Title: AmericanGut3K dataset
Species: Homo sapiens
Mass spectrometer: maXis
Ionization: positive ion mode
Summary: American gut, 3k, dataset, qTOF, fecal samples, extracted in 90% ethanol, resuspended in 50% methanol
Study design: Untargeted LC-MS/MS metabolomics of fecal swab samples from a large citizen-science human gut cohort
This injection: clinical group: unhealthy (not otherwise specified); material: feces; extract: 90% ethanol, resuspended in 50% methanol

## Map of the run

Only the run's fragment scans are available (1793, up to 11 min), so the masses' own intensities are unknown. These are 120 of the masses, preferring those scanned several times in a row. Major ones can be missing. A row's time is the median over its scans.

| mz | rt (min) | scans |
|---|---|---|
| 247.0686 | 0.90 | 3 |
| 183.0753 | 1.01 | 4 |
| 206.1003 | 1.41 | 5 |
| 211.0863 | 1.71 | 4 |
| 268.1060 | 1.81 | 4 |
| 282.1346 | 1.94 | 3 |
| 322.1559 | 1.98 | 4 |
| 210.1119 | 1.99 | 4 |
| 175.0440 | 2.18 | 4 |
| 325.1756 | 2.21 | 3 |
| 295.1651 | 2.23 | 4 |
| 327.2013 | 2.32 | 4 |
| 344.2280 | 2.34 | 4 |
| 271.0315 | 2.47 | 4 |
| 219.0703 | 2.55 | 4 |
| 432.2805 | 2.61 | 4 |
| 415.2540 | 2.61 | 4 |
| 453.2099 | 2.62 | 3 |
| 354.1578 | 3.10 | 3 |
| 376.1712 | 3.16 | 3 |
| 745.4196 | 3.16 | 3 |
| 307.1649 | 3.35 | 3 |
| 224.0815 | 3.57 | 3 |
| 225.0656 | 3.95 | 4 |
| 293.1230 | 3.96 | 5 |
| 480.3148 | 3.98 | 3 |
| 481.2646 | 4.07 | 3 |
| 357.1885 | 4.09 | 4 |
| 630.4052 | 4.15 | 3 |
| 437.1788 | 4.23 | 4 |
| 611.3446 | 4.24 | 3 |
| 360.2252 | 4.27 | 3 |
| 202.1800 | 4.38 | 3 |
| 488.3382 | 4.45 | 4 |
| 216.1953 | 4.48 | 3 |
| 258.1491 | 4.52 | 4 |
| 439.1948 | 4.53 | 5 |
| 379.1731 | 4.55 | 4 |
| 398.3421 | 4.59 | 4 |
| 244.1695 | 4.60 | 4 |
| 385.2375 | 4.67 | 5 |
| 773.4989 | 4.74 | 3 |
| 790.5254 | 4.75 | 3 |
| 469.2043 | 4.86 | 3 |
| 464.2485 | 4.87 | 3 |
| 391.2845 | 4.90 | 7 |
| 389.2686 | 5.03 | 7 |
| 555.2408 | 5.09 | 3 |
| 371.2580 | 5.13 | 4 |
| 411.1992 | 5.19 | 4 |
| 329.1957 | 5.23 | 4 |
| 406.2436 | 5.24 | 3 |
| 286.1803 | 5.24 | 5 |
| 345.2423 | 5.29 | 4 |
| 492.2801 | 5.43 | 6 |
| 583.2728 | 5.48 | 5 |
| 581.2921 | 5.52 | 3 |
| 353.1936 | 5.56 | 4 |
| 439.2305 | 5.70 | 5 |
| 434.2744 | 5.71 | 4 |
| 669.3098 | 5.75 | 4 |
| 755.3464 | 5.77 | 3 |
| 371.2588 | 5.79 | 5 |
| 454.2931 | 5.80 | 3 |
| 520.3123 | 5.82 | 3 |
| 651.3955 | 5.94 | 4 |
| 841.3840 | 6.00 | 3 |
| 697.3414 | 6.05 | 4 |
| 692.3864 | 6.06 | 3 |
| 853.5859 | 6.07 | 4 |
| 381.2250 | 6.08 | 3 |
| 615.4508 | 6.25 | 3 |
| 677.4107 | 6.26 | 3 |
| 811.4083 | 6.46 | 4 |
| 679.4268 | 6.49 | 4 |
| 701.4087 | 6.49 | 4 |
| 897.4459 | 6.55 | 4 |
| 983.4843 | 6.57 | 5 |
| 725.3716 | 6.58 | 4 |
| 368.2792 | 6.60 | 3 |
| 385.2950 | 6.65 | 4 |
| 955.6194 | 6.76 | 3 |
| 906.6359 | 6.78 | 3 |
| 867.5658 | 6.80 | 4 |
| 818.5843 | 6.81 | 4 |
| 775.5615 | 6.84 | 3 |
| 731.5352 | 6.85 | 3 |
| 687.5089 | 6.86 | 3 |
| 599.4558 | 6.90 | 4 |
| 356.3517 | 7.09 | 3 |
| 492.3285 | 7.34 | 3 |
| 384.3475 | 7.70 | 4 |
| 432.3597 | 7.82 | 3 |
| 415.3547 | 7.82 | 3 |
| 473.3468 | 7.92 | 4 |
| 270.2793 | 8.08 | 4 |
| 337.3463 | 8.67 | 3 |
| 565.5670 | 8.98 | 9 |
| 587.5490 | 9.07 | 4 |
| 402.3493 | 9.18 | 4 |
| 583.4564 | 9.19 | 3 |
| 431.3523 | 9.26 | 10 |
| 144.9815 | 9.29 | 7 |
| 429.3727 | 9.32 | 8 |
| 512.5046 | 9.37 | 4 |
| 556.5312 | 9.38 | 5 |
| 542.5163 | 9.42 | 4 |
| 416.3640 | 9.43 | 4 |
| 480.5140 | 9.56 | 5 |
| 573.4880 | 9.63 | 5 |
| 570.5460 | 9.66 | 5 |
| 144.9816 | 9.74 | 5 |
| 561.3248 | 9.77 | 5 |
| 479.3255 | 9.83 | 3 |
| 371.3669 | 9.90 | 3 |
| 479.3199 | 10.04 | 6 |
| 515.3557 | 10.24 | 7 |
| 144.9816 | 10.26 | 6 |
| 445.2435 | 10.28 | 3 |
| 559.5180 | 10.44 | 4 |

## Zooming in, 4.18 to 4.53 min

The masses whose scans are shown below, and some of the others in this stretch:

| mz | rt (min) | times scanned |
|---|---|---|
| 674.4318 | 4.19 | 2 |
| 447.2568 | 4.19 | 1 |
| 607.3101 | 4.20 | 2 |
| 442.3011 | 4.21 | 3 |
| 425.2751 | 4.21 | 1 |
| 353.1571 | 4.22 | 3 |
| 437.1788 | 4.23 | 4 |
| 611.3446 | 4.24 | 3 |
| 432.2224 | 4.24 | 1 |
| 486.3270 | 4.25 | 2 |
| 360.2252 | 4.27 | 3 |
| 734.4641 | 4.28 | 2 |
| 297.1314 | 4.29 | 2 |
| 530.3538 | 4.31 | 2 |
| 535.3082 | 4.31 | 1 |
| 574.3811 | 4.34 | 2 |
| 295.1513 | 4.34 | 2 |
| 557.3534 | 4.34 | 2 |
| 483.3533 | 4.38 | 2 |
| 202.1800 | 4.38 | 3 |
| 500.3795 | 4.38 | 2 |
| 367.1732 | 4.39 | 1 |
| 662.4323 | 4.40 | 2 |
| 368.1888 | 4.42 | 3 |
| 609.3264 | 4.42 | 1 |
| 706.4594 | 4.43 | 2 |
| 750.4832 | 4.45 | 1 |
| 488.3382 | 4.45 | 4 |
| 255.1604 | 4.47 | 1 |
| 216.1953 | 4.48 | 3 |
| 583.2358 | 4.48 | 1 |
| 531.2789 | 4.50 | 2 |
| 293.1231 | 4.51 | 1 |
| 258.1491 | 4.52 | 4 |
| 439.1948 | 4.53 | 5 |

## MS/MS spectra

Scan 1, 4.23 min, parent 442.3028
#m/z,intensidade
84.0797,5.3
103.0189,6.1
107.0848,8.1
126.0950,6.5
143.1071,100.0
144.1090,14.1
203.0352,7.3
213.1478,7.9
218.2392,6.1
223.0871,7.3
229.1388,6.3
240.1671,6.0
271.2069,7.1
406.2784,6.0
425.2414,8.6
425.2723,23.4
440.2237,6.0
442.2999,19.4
Tentative composition C20H44NO9+. This scan alone may not settle the call. Confidence 0.55.
Candidates for C20H40O9 [M+NH4]+, with the chance of each:
- CCCCCC(=O)OCCOCCOCCOCCOCCOCCOCCO, p=39%
- something else, p=61%
Peak formulas, by exact mass:
- 107.0848 C8H11+
- 143.1071 C8H15O2+
- 213.1478 C12H21O3+
- 406.2784 C20H40NO7+ (loss of 2 H2O)
- 425.2723 C20H41O9+ (loss of NH3)
- 442.2999 precursor

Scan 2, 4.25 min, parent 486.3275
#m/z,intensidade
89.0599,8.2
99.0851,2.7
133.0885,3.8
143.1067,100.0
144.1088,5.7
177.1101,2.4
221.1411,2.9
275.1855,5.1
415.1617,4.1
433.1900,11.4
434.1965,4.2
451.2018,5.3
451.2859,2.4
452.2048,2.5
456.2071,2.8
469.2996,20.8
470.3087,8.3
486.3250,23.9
Tentative composition C22H48NO10+. This ion alone may not settle the call. Confidence 0.80.
Peak formulas, by exact mass:
- 89.0599 C4H9O2+
- 143.1067 C8H15O2+
- 469.2996 C22H45O10+ (loss of NH3)
- 486.3250 precursor

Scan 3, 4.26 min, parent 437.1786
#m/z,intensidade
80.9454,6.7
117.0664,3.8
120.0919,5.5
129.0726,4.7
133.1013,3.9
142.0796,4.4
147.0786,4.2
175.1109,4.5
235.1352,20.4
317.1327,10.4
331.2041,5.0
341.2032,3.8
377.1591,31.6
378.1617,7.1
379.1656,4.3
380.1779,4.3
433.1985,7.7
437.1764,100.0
Ion formula C20H30NaO9+; adduct and structure open. This scan alone may not settle the call.

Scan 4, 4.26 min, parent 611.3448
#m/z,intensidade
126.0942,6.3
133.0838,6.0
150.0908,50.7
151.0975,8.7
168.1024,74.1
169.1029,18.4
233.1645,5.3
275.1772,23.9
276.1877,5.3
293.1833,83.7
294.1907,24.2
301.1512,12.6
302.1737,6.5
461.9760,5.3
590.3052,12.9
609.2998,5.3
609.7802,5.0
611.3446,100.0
C33H47N4O7+; most likely C33H46N4O7 as [M+H]+. No structure assigned. This scan alone may not settle the call. Confidence 0.72.
Peak formulas, by exact mass:
- 150.0908 C9H12NO+
- 151.0975 C7H11N4+
- 168.1024 C9H14NO2+
- 233.1645 C14H21N2O+
- 294.1907 C13H28NO6+
- 301.1512 C14H23NO6+•
- 302.1737 C18H24NO3+
- 611.3446 precursor

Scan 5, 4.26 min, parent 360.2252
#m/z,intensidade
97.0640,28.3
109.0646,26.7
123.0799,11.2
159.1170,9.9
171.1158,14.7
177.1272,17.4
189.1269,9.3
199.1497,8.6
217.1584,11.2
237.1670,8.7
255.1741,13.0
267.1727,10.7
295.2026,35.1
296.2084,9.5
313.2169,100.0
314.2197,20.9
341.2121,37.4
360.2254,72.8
Small ions: 171.1158 C13H15+, 159.1170 C12H15+, 123.0799 C8H11O+, 109.0646 C7H9O+.

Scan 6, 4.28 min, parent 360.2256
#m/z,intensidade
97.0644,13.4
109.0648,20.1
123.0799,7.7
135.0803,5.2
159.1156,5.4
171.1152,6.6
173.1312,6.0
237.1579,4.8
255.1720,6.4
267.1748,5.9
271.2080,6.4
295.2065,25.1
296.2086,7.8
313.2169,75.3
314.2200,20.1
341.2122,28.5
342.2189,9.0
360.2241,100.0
Small ions: 135.0803 C9H11O+, 123.0799 C8H11O+, 109.0648 C7H9O+, 97.0644 C6H9O+.

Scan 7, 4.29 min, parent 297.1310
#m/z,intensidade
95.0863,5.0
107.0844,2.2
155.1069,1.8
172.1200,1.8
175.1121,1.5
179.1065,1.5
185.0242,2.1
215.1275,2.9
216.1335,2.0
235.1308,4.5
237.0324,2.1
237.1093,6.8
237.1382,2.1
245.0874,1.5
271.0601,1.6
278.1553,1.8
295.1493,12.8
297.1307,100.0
Ion formula C13H22NaO6+; adduct and structure open. This scan alone may not settle the call.

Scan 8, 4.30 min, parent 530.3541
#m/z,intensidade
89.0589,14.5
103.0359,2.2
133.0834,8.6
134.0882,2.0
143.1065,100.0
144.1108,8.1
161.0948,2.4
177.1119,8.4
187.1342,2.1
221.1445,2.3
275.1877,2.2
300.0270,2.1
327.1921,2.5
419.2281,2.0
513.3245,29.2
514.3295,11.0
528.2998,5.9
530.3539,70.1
C24H52NO11+; most likely C24H48O11 as [M+NH4]+. No structure assigned. This scan alone may not settle the call. Confidence 0.92.
Candidates for C24H48O11 [M+NH4]+, with the chance of each:
- CCCCCC(=O)OCCOCCOCCOCCOCCOCCOCCOCCOCCO, p=39%
- CCC(C)CC(=O)OCCOCCOCCOCCOCCOCCOCCOCCOCCO (in silico), p=6%
- something else, p=55%
Peak formulas, by exact mass:
- 89.0589 C4H9O2+
- 143.1065 C8H15O2+
- 177.1119 C8H17O4+
- 513.3245 C24H49O11+ (loss of NH3)
- 530.3539 precursor

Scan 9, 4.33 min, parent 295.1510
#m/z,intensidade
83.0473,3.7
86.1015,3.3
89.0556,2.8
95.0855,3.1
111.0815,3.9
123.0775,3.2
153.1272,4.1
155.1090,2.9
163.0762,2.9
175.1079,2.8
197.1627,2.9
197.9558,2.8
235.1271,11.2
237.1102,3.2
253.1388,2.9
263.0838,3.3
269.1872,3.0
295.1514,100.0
Tentative composition C14H24NaO5+.

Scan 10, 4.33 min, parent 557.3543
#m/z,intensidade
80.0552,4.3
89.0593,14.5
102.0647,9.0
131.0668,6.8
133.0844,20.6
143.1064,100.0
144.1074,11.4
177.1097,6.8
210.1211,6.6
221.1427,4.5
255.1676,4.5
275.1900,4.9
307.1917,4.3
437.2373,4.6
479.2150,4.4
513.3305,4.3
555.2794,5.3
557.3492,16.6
Ion formula C26H53O12+; adduct and structure open. This scan alone may not settle the call. Confidence 0.92.
Peak formulas, by exact mass:
- 89.0593 C4H9O2+
- 143.1064 C8H15O2+
- 557.3492 precursor

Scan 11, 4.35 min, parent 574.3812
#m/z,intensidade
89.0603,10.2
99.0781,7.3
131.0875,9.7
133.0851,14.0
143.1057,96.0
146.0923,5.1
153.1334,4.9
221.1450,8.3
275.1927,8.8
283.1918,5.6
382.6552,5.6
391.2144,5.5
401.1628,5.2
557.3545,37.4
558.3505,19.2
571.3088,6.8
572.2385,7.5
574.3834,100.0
Neutral losses: NH3 to 557.3545.

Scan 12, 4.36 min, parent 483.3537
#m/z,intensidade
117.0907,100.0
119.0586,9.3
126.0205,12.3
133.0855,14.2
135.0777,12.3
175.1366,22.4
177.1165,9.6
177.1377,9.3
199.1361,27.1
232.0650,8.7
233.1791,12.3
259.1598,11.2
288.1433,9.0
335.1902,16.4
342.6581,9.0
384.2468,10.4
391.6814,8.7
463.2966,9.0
Ion formula C24H51O9+; adduct and structure open. This scan alone may not settle the call.

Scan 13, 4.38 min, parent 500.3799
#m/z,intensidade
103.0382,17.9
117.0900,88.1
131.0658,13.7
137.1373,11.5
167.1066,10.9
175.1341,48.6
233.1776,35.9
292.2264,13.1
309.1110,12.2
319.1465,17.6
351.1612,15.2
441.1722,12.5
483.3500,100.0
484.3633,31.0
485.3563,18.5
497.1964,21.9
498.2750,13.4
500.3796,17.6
Ion formula C24H54NO9+; adduct and structure open. This scan alone may not settle the call. Confidence 0.96.
Peak formulas, by exact mass:
- 103.0382 C4H7O3+
- 117.0900 C6H13O2+
- 167.1066 C10H15O2+
- 175.1341 C12H17N+•
- 233.1776 C15H23NO+•
- 483.3500 C24H51O9+ (loss of NH3)
- 500.3796 precursor

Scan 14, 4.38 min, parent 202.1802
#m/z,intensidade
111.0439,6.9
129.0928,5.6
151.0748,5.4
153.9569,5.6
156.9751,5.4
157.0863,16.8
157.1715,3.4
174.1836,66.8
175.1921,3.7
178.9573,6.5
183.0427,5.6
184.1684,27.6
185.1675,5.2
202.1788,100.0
Ion formula C11H24NO2+; adduct and structure open. This scan alone may not settle the call.

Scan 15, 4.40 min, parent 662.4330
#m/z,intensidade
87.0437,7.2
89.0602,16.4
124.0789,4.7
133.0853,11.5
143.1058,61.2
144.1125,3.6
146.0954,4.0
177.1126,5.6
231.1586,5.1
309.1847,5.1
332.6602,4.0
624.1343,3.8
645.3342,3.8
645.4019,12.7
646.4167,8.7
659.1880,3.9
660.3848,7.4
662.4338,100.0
Ion formula C30H64NO14+; adduct and structure open. This scan alone may not settle the call. Confidence 0.93.
Peak formulas, by exact mass:
- 87.0437 C4H7O2+
- 89.0602 C4H9O2+
- 133.0853 C6H13O3+
- 143.1058 C8H15O2+
- 146.0954 C10H12N+
- 177.1126 C8H17O4+
- 231.1586 C12H23O4+
- 309.1847 C21H25O2+
- 645.4019 C30H61O14+ (loss of NH3)
- 662.4338 precursor

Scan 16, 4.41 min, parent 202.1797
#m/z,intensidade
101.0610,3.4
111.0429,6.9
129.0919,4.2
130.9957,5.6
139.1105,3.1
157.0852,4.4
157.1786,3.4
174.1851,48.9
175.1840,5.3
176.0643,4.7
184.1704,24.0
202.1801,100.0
C11H24NO2+; most likely C11H23NO2 as [M+H]+. No structure assigned. This scan alone may not settle the call. Confidence 0.82.
Peak formulas, by exact mass:
- 139.1105 C9H15O+
- 174.1851 C10H24NO+ (loss of CO)
- 202.1801 precursor

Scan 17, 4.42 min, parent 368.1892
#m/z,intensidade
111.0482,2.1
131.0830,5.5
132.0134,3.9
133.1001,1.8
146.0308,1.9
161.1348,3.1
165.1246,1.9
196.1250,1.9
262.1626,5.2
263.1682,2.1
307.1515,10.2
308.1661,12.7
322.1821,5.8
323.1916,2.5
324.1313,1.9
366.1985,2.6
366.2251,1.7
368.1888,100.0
Ion formula C19H30NO4S+; adduct and structure open. This scan alone may not settle the call.

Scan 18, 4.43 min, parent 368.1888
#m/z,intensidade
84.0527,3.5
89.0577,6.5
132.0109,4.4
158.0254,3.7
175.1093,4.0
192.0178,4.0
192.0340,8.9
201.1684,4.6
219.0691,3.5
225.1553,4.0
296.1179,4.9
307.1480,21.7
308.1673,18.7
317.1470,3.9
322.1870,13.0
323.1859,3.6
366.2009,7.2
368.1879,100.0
Ion formula C19H30NO4S+; adduct and structure open. This scan alone may not settle the call.

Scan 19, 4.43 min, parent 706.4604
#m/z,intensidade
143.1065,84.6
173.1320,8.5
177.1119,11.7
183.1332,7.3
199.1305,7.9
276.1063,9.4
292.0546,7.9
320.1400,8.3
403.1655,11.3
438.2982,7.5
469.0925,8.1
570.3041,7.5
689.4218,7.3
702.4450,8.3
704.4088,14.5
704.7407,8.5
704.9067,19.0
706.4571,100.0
Tentative composition C32H68NO15+. This scan alone may not settle the call. Confidence 0.76.
Peak formulas, by exact mass:
- 143.1065 C8H15O2+
- 173.1320 C13H17+
- 177.1119 C8H17O4+
- 276.1063 C11H18NO7+
- 706.4571 precursor

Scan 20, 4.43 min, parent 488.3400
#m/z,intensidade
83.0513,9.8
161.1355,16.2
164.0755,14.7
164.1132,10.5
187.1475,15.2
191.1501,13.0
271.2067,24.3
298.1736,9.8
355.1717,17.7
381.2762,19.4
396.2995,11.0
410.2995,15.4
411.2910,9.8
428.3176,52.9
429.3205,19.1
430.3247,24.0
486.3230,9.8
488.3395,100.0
Neutral losses: C2H4O2 to 428.3176.

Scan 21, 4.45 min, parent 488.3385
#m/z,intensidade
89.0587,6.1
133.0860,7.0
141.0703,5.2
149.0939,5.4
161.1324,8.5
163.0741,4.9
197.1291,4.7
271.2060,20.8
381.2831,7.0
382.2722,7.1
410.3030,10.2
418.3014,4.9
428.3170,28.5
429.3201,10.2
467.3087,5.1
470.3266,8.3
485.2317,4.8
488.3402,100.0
Neutral losses: H2O to 470.3266, C2H4O2 to 428.3170. Small ions: 161.1324 C12H17+, 133.0860 C6H13O3+.

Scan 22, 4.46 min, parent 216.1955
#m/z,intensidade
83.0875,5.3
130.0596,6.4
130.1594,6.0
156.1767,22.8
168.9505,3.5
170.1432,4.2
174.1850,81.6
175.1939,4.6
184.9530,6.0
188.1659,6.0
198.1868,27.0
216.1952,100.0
C12H26NO2+; most likely C12H25NO2 as [M+H]+. No structure assigned. This scan alone may not settle the call. Confidence 0.91.
Candidates for C12H25NO2 [M+H]+, with the chance of each:
- CC(=O)NCCCCCCCCCCO (in silico), p=9%
- CCCCCCCCN(CCO)C(C)=O (in silico), p=5%
- something else, p=86%
Peak formulas, by exact mass:
- 130.1594 C8H20N+ (loss of C4H6O2)
- 174.1850 C10H24NO+ (loss of C2H2O)
- 216.1952 precursor

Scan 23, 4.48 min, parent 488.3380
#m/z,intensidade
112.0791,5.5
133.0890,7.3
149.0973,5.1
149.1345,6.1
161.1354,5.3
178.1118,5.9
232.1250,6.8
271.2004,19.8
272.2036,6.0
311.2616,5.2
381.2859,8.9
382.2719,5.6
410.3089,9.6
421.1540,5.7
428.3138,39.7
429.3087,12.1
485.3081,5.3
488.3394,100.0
Unknown.

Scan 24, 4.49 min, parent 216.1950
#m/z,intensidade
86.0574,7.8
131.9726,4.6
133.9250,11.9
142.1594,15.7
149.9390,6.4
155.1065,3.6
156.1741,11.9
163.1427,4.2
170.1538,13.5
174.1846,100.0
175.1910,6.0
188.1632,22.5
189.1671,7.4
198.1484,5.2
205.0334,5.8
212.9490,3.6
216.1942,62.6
Ion formula C12H26NO2+; adduct and structure open. This scan alone may not settle the call. Confidence 0.92.
Peak formulas, by exact mass:
- 142.1594 C9H20N+ (loss of C3H6O2)
- 156.1741 C10H22N+ (loss of C2H4O2)
- 170.1538 C10H20NO+ (loss of C2H6O)
- 174.1846 C10H24NO+ (loss of C2H2O)
- 188.1632 C10H22NO2+ (loss of C2H4)
- 216.1942 precursor

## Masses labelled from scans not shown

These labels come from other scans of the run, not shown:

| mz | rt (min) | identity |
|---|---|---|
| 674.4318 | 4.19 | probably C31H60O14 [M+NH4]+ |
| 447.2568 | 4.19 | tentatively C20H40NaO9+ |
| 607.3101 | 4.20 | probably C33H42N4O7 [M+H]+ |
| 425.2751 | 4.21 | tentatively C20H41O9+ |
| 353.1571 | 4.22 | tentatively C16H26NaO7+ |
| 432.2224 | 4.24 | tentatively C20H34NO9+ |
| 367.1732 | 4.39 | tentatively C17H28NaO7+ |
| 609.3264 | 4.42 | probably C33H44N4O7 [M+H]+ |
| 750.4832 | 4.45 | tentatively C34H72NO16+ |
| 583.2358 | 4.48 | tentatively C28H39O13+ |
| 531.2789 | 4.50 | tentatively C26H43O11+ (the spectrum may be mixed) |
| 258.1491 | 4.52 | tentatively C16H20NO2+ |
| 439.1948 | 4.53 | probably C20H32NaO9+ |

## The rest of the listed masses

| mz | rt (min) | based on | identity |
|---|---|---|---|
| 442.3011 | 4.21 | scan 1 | tentatively C20H44NO9+ |
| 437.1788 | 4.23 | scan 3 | probably C20H30NaO9+ |
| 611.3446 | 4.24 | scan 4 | probably C33H46N4O7 [M+H]+ |
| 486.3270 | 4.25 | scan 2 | tentatively C22H48NO10+ |
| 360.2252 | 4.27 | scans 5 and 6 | no label |
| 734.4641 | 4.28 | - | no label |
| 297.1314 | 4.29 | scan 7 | probably C13H22NaO6+ |
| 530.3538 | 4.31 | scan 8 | probably C24H48O11 [M+NH4]+ |
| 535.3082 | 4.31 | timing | probably [M+Na]+ of the molecule that gives 530.3538 (C24H48O11) |
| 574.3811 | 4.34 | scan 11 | no label |
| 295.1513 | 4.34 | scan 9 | tentatively C14H24NaO5+ |
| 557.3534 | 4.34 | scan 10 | probably C26H53O12+ |
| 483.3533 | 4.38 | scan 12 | probably C24H51O9+ |
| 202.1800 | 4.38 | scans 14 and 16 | probably C11H23NO2 [M+H]+ |
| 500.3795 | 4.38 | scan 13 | probably C24H54NO9+ |
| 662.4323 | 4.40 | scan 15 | probably C30H64NO14+ |
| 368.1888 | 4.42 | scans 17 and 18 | probably C19H30NO4S+ |
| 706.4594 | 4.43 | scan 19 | tentatively C32H68NO15+ |
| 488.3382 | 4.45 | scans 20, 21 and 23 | no label |
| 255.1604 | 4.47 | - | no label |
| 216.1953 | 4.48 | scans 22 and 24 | probably C12H25NO2 [M+H]+ |
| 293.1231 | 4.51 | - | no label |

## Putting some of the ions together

- At 4.31 min, 2 masses probably come from one molecule, C24H48O11: 530.3538 [M+NH4]+ and 535.3082 [M+Na]+.